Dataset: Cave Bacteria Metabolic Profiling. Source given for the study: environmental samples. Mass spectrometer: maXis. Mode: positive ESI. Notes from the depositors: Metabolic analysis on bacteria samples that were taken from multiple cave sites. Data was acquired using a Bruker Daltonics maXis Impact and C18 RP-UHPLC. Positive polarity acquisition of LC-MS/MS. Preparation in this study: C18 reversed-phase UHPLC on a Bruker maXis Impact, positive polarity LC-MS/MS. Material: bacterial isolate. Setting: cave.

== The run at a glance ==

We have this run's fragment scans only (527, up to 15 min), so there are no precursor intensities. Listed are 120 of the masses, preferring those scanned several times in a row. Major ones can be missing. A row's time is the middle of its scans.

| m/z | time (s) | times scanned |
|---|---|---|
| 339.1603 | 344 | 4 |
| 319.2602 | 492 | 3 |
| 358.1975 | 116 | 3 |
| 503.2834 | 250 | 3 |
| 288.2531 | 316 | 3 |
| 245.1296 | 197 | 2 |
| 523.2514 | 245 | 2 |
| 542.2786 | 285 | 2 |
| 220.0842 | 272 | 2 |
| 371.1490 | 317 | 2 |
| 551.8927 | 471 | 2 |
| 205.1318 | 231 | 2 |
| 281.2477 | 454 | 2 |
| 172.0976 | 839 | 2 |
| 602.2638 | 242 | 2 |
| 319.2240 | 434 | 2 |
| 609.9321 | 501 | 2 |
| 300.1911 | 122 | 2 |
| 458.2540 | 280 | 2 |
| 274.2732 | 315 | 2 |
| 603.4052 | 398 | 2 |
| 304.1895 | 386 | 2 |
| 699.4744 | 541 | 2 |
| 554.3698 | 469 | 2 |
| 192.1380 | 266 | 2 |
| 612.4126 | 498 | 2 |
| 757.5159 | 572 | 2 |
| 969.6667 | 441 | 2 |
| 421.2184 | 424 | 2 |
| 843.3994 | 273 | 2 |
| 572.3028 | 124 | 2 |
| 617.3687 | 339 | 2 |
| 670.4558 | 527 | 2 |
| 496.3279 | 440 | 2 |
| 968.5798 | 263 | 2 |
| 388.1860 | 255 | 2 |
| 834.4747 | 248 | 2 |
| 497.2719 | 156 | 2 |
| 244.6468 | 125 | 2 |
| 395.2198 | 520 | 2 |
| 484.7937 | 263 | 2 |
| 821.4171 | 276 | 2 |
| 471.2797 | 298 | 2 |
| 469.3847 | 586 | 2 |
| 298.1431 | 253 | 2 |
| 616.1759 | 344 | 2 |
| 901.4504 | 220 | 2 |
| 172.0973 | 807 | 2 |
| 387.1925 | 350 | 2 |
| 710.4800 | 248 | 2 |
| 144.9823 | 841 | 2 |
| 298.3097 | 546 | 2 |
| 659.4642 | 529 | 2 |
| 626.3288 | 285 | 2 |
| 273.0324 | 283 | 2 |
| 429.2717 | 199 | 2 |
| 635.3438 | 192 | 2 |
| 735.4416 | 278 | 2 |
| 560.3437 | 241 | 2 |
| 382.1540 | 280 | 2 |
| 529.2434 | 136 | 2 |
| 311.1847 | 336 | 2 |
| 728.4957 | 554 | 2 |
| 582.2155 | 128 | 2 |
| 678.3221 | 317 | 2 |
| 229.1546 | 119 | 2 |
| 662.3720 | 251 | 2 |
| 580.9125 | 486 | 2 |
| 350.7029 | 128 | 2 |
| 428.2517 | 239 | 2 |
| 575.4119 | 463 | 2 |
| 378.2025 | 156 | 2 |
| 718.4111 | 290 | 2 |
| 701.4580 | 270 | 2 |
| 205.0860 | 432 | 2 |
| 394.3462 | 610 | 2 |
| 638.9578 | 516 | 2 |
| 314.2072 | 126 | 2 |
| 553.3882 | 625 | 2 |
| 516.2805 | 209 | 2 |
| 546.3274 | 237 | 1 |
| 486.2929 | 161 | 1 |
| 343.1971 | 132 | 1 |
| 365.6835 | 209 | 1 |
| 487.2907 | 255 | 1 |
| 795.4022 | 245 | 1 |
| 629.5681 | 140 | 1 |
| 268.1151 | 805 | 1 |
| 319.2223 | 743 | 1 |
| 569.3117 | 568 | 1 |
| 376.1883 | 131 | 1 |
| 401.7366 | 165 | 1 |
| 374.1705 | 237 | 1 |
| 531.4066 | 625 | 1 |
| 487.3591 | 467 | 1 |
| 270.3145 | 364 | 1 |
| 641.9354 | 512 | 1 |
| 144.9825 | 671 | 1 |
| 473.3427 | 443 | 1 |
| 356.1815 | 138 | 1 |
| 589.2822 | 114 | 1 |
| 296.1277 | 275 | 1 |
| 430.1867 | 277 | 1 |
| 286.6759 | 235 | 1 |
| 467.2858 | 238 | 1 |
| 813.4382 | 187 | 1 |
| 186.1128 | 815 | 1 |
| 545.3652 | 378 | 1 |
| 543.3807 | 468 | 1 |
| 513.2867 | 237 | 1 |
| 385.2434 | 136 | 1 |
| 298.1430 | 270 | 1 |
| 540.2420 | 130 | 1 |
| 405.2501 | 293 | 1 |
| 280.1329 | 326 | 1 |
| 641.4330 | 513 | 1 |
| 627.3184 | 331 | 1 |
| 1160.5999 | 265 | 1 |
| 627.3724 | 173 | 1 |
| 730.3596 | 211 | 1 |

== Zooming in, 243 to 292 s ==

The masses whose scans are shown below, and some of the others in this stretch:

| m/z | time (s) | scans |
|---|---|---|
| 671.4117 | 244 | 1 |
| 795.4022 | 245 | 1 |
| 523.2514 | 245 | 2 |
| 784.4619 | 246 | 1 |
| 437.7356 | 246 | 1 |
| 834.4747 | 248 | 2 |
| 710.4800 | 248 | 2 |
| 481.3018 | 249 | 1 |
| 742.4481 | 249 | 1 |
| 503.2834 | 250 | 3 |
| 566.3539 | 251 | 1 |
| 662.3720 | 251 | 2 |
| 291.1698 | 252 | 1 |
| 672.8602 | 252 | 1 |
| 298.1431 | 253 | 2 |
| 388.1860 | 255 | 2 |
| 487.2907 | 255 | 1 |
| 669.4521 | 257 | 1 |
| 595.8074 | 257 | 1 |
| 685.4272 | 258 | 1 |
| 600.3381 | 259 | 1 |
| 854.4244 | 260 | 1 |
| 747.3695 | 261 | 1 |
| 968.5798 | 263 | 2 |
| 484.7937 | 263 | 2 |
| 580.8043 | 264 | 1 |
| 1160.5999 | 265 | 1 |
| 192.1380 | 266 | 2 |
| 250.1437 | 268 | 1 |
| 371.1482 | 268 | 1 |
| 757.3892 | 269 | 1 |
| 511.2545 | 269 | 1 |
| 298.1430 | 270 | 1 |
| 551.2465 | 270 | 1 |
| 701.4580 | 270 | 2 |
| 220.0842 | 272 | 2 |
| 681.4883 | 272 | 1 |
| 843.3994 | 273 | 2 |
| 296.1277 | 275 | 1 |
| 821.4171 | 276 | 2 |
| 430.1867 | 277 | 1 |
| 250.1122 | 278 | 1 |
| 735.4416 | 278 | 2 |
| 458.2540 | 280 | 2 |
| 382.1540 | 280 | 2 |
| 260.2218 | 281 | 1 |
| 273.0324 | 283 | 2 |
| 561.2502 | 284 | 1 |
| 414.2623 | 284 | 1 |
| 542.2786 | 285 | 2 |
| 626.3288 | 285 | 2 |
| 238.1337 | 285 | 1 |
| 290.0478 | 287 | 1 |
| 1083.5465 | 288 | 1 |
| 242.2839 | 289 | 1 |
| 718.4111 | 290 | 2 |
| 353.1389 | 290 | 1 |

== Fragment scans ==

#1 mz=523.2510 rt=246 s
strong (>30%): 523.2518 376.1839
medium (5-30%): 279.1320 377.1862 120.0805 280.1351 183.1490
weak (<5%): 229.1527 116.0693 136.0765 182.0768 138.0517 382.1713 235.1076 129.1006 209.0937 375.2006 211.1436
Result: Ion C26H36N4NaO6+, likely [M+Na]+ of C26H36N4O6; structure open. Likely class: Polypeptides.

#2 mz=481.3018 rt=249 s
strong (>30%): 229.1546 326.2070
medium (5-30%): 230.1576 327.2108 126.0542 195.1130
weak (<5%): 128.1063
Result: Ion C24H41N4O6+, likely [M+H]+ of C24H40N4O6; structure open. Likely class: Polypeptides.
Candidates for C24H40N4O6 [M+H]+, with the chance of each: CCC(C)C(NC(=O)C1CCCN1C(=O)C1CCCN1C(=O)C(NC(C)=O)C(C)CC)C(=O)O (in silico) 12% | CCC(C)C(NC(C)=O)C(=O)N1CCCC1C(=O)N1CCCC1C(=O)NC(CC(C)C)C(=O)O (in silico) 6% | something else 82%

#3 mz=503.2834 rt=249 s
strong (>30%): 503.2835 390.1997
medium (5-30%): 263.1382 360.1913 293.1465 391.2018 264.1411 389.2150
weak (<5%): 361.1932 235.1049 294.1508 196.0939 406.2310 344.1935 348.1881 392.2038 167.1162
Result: Appears at about the same time as scan 2, and together they fit one molecule, C24H40N4O6, as [M+H]+ there and [M+Na]+ here. That would make the ion C24H40N4NaO6+.

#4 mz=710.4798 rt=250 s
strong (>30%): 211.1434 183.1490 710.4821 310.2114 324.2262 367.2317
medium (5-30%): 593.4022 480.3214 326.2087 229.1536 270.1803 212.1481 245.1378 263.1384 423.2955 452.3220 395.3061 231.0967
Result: No formula scored well. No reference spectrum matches.

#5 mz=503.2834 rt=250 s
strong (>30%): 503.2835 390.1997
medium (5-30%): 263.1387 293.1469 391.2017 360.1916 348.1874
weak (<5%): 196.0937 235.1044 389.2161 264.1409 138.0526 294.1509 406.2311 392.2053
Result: Comes out with scan 2, and together they fit one molecule, C24H40N4O6, as [M+H]+ there and [M+Na]+ here. The ion is then C24H40N4NaO6+.

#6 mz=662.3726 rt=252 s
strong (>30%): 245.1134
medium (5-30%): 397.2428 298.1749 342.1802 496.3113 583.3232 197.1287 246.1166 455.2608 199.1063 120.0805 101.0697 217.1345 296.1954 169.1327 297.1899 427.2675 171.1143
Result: Small ions: 101.0697 C4H9N2O+. No formula scored well. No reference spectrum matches.

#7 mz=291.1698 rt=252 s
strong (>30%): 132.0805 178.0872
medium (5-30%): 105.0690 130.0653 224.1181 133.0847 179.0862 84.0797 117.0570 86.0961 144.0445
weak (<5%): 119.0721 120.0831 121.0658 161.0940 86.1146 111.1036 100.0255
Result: Ion C16H23N2O3+, likely [M+H]+ of C16H22N2O3; structure open. Likely class: Carboxylic acids and derivatives.
Candidates for C16H22N2O3 [M+H]+, with the chance of each: CCC(C)C(N)C(=O)N1Cc2ccccc2CC1C(=O)O 16% | CC(C)CC(N)C(=O)N1Cc2ccccc2CC1C(=O)O 12% | something else 72%

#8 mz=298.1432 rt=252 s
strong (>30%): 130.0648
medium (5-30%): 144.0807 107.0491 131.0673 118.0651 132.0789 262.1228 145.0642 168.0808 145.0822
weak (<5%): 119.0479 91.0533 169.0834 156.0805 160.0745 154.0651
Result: Tentatively 1-(4-hydroxyphenyl)-4-(1H-indol-3-yl)butane-2,3-diol, Oc1ccc(CC(O)C(O)Cc2c[nH]c3ccccc23)cc1 or a related isomer (C18H19NO3, [M+H]+). Likely class: Indoles and derivatives.
Candidates for C18H19NO3 [M+H]+, with the chance of each: 1-(4-hydroxyphenyl)-4-(1H-indol-3-yl)butane-2,3-diol, Oc1ccc(CC(O)C(O)Cc2c[nH]c3ccccc23)cc1 41% | something else 59%

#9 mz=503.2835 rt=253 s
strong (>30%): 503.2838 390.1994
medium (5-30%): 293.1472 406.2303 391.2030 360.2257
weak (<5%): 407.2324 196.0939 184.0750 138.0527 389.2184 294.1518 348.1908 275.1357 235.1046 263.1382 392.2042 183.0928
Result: Appears at about the same time as scan 2, and together they fit one molecule, C24H40N4O6, as [M+H]+ there and [M+Na]+ here. That would make the ion C24H40N4NaO6+.

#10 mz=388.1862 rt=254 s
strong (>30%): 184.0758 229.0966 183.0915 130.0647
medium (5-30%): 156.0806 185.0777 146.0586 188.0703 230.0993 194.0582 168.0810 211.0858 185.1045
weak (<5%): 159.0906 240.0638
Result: Formula candidates: C20H26N3O5+ 0.81; C17H30N3O5S+ 0.09. If right, neutral C20H25N3O5, [M+H]+. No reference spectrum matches.

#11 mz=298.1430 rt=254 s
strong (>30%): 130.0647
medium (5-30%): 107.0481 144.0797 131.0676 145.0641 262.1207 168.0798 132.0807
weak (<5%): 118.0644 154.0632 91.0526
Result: Tentatively 1-(4-hydroxyphenyl)-4-(1H-indol-3-yl)butane-2,3-diol, Oc1ccc(CC(O)C(O)Cc2c[nH]c3ccccc23)cc1 or a related isomer (C18H19NO3, [M+H]+).
Candidates for C18H19NO3 [M+H]+, with the chance of each: 1-(4-hydroxyphenyl)-4-(1H-indol-3-yl)butane-2,3-diol, Oc1ccc(CC(O)C(O)Cc2c[nH]c3ccccc23)cc1 41% | something else 59%

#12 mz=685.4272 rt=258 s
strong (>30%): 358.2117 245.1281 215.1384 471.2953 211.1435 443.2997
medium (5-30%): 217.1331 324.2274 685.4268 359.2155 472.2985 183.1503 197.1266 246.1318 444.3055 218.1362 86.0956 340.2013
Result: Ion C36H57N6O7+, likely [M+H]+ of C36H56N6O7; structure open. Likely class: Polypeptides.

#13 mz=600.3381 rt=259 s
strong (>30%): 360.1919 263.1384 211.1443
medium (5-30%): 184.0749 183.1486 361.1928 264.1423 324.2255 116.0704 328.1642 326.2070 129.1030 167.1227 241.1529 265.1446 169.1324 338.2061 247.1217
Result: Ion C31H46N5O7+, likely [M+H]+ of C31H45N5O7; structure open. Likely class: Polypeptides.

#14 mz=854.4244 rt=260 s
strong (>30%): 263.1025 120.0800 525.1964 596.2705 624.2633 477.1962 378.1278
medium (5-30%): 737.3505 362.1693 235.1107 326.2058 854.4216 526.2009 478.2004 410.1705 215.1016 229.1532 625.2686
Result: No formula scored well. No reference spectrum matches.

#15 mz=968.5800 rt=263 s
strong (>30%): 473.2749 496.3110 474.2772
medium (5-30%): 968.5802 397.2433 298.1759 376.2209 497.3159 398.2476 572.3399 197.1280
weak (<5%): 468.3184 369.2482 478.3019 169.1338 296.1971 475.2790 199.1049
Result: Tentatively CC(C)CC(NC(=O)C(Cc1ccccc1)NC(=O)C1CCCN1C(=O)C1CCCN1C(=O)C(NC(=O)C(NC(=O)C(NC(=O)C1CCCN1C(=O)C(N)C(C)O)C(C)C)C(C)C)C(C)C)C(=O)O or a related isomer (C49H77N9O11, [M+H]+).
Candidates for C49H77N9O11 [M+H]+, with the chance of each: CC(C)CC(NC(=O)C(Cc1ccccc1)NC(=O)C1CCCN1C(=O)C1CCCN1C(=O)C(NC(=O)C(NC(=O)C(NC(=O)C1CCCN1C(=O)C(N)C(C)O)C(C)C)C(C)C)C(C)C)C(=O)O 38% | something else 62%

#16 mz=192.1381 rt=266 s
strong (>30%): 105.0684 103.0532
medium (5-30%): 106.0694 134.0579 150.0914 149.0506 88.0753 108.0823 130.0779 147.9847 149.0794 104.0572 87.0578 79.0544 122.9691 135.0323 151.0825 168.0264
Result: Precursor loses C3H6 to 150.0914. Ion C12H18NO+, likely [M+H]+ of C12H17NO; structure open.

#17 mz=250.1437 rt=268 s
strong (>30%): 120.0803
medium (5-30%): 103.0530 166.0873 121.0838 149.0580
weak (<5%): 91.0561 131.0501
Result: The ion is C14H20NO3+. Likely class: Carboxylic acids and derivatives.

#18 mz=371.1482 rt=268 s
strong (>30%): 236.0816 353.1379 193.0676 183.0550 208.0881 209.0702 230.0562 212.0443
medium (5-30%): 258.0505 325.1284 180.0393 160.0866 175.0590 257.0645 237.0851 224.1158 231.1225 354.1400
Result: Precursor loses H2O to 353.1379. No formula scored well. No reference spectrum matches.

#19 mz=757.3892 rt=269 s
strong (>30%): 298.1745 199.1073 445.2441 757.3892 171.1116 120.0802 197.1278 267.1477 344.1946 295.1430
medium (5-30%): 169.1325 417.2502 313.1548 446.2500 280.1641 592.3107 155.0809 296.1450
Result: Formula candidates: C40H57N2O12+ 0.19. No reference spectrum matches.

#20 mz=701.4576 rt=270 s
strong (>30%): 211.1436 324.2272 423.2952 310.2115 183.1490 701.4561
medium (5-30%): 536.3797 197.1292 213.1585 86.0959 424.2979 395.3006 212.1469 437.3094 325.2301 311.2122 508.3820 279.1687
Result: Ion formula probably C37H61N6O7+.

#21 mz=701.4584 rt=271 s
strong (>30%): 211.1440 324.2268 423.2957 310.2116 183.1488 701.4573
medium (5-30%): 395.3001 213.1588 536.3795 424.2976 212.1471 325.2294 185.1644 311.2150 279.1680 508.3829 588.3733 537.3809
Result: Ion formula probably C37H61N6O7+.

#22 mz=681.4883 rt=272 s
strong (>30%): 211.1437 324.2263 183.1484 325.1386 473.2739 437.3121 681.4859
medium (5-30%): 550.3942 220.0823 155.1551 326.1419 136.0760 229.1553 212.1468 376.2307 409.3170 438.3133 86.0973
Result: Small ions: 155.1551 C9H19N2+, 86.0973 C5H12N+. No formula scored well. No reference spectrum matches.

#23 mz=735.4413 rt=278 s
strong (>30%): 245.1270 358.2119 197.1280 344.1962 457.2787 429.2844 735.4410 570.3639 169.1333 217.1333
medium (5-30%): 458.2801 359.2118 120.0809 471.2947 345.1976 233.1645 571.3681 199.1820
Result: Formula candidates: C39H63N2O11+ 0.11. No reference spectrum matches.

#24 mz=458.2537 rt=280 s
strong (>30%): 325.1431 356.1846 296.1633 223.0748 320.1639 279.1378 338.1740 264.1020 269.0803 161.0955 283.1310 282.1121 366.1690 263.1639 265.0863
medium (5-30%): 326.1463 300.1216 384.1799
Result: Ion C26H36NO6+, likely [M+H]+ of C26H35NO6; structure open.

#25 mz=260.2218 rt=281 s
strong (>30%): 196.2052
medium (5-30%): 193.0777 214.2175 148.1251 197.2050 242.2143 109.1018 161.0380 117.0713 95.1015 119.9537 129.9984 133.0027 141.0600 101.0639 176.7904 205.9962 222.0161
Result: Precursor loses CH2O2 to 214.2175, CH2O2 + H2O to 196.2052. Ion formula probably C14H30NO3+.

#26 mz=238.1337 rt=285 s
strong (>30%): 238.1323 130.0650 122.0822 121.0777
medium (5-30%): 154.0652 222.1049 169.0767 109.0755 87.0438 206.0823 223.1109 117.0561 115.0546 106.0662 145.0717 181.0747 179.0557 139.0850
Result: Ion C15H16N3+, likely [M+H]+ of C15H15N3; structure open.
Candidates for C15H15N3 [M+H]+, with the chance of each: 2,7-dimethylacridine-3,6-diamine, Cc1cc2cc3cc(C)c(N)cc3nc2cc1N 23% | 6-[2-(1H-indol-6-yl)ethyl]pyridin-2-amine, Nc1cccc(CCc2ccc3cc[nH]c3c2)n1 8% | 2-[(3,6-dimethylpyrazin-2-yl)methyl]-1H-indole, Cc1cnc(C)c(Cc2cc3ccccc3[nH]2)n1 4% | something else 65%

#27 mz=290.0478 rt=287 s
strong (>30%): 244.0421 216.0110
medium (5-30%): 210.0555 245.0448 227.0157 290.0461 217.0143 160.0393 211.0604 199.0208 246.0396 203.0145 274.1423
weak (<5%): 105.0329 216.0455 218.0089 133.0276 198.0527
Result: Ion C14H12NO4S+, likely [M+H]+ of C14H11NO4S; structure open. Likely class: Naphthalenes.
Candidates for C14H11NO4S [M+H]+, with the chance of each: O=C1C2=C(SCCC(C(=O)O)N2)C(=O)c2ccccc21 (in silico) 20% | something else 80%

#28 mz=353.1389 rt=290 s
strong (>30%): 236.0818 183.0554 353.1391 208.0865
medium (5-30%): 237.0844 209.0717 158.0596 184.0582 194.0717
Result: Ion C22H17N4O+, likely [M+H]+ of C22H16N4O; structure open.

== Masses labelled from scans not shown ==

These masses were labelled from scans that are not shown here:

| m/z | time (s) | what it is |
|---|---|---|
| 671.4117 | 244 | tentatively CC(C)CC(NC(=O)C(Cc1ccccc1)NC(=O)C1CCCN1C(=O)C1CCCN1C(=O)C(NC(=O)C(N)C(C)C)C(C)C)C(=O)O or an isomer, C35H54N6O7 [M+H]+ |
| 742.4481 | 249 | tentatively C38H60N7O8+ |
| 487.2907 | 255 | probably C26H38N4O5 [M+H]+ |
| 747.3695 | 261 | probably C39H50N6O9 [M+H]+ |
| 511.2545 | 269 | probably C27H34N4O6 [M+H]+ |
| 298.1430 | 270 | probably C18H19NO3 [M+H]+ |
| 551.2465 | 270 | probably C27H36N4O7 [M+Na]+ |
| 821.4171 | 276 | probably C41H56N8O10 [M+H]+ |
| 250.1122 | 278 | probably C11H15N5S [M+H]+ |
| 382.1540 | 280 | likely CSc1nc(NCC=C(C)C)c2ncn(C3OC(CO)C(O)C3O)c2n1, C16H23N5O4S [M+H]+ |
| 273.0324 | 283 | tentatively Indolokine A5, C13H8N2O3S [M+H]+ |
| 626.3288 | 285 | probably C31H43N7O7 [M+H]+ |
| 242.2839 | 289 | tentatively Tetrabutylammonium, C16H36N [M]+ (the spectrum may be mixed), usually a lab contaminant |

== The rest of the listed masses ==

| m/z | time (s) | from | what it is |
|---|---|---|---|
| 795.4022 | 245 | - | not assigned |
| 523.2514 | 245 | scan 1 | probably C26H36N4O6 [M+Na]+ |
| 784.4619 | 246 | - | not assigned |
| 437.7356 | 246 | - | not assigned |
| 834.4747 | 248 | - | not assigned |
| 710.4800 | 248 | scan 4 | not assigned |
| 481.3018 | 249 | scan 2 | probably C24H40N4O6 [M+H]+ |
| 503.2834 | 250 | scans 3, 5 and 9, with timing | probably [M+Na]+ of the molecule that gives 481.3018 (C24H40N4O6) |
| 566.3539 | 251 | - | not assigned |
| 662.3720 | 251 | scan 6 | not assigned |
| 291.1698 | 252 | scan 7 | probably C16H22N2O3 [M+H]+ |
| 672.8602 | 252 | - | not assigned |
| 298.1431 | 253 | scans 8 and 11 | tentatively 1-(4-hydroxyphenyl)-4-(1H-indol-3-yl)butane-2,3-diol or an isomer, C18H19NO3 [M+H]+ |
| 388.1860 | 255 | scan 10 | not assigned |
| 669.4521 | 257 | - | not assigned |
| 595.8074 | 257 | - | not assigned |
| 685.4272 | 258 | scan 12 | probably C36H56N6O7 [M+H]+ |
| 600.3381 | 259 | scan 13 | probably C31H45N5O7 [M+H]+ |
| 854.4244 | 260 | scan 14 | not assigned |
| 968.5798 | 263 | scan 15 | tentatively CC(C)CC(NC(=O)C(Cc1ccccc1)NC(=O)C1CCCN1C(=O)C1CCCN1C(=O)C(NC(=O)C(NC(=O)C(NC(=O)C1CCCN1C(=O)C(N)C(C)O)C(C)C)C(C)C)C(C)C)C(=O)O or an isomer, C49H77N9O11 [M+H]+ |
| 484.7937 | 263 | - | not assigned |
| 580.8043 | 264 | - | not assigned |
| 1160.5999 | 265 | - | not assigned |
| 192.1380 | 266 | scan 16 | probably C12H17NO [M+H]+ |
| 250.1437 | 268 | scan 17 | C14H20NO3+ |
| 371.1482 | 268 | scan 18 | not assigned |
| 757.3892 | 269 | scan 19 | not assigned |
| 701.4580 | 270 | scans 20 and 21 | tentatively C37H61N6O7+ |
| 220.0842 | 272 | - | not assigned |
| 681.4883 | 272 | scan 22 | not assigned |
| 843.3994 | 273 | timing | probably [M+Na]+ of the molecule that gives 821.4171 (C41H56N8O10) |
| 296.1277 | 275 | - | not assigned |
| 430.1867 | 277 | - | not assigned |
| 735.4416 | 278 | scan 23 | not assigned |
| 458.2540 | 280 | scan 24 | probably C26H35NO6 [M+H]+ |
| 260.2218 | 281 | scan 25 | tentatively C14H30NO3+ |
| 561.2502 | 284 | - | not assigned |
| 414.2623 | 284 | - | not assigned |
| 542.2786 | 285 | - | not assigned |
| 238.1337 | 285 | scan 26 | probably C15H15N3 [M+H]+ |
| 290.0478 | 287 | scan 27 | probably C14H11NO4S [M+H]+ |
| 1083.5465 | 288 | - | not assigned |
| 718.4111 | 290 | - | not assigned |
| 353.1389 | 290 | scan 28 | probably C22H16N4O [M+H]+ |

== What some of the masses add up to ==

- At 249 s, 2 masses probably come from one molecule, C24H40N4O6: 481.3018 [M+H]+ and 503.2834 [M+Na]+.
- At 276 s, 2 masses probably come from one molecule, C41H56N8O10: 821.4171 [M+H]+ and 843.3994 [M+Na]+.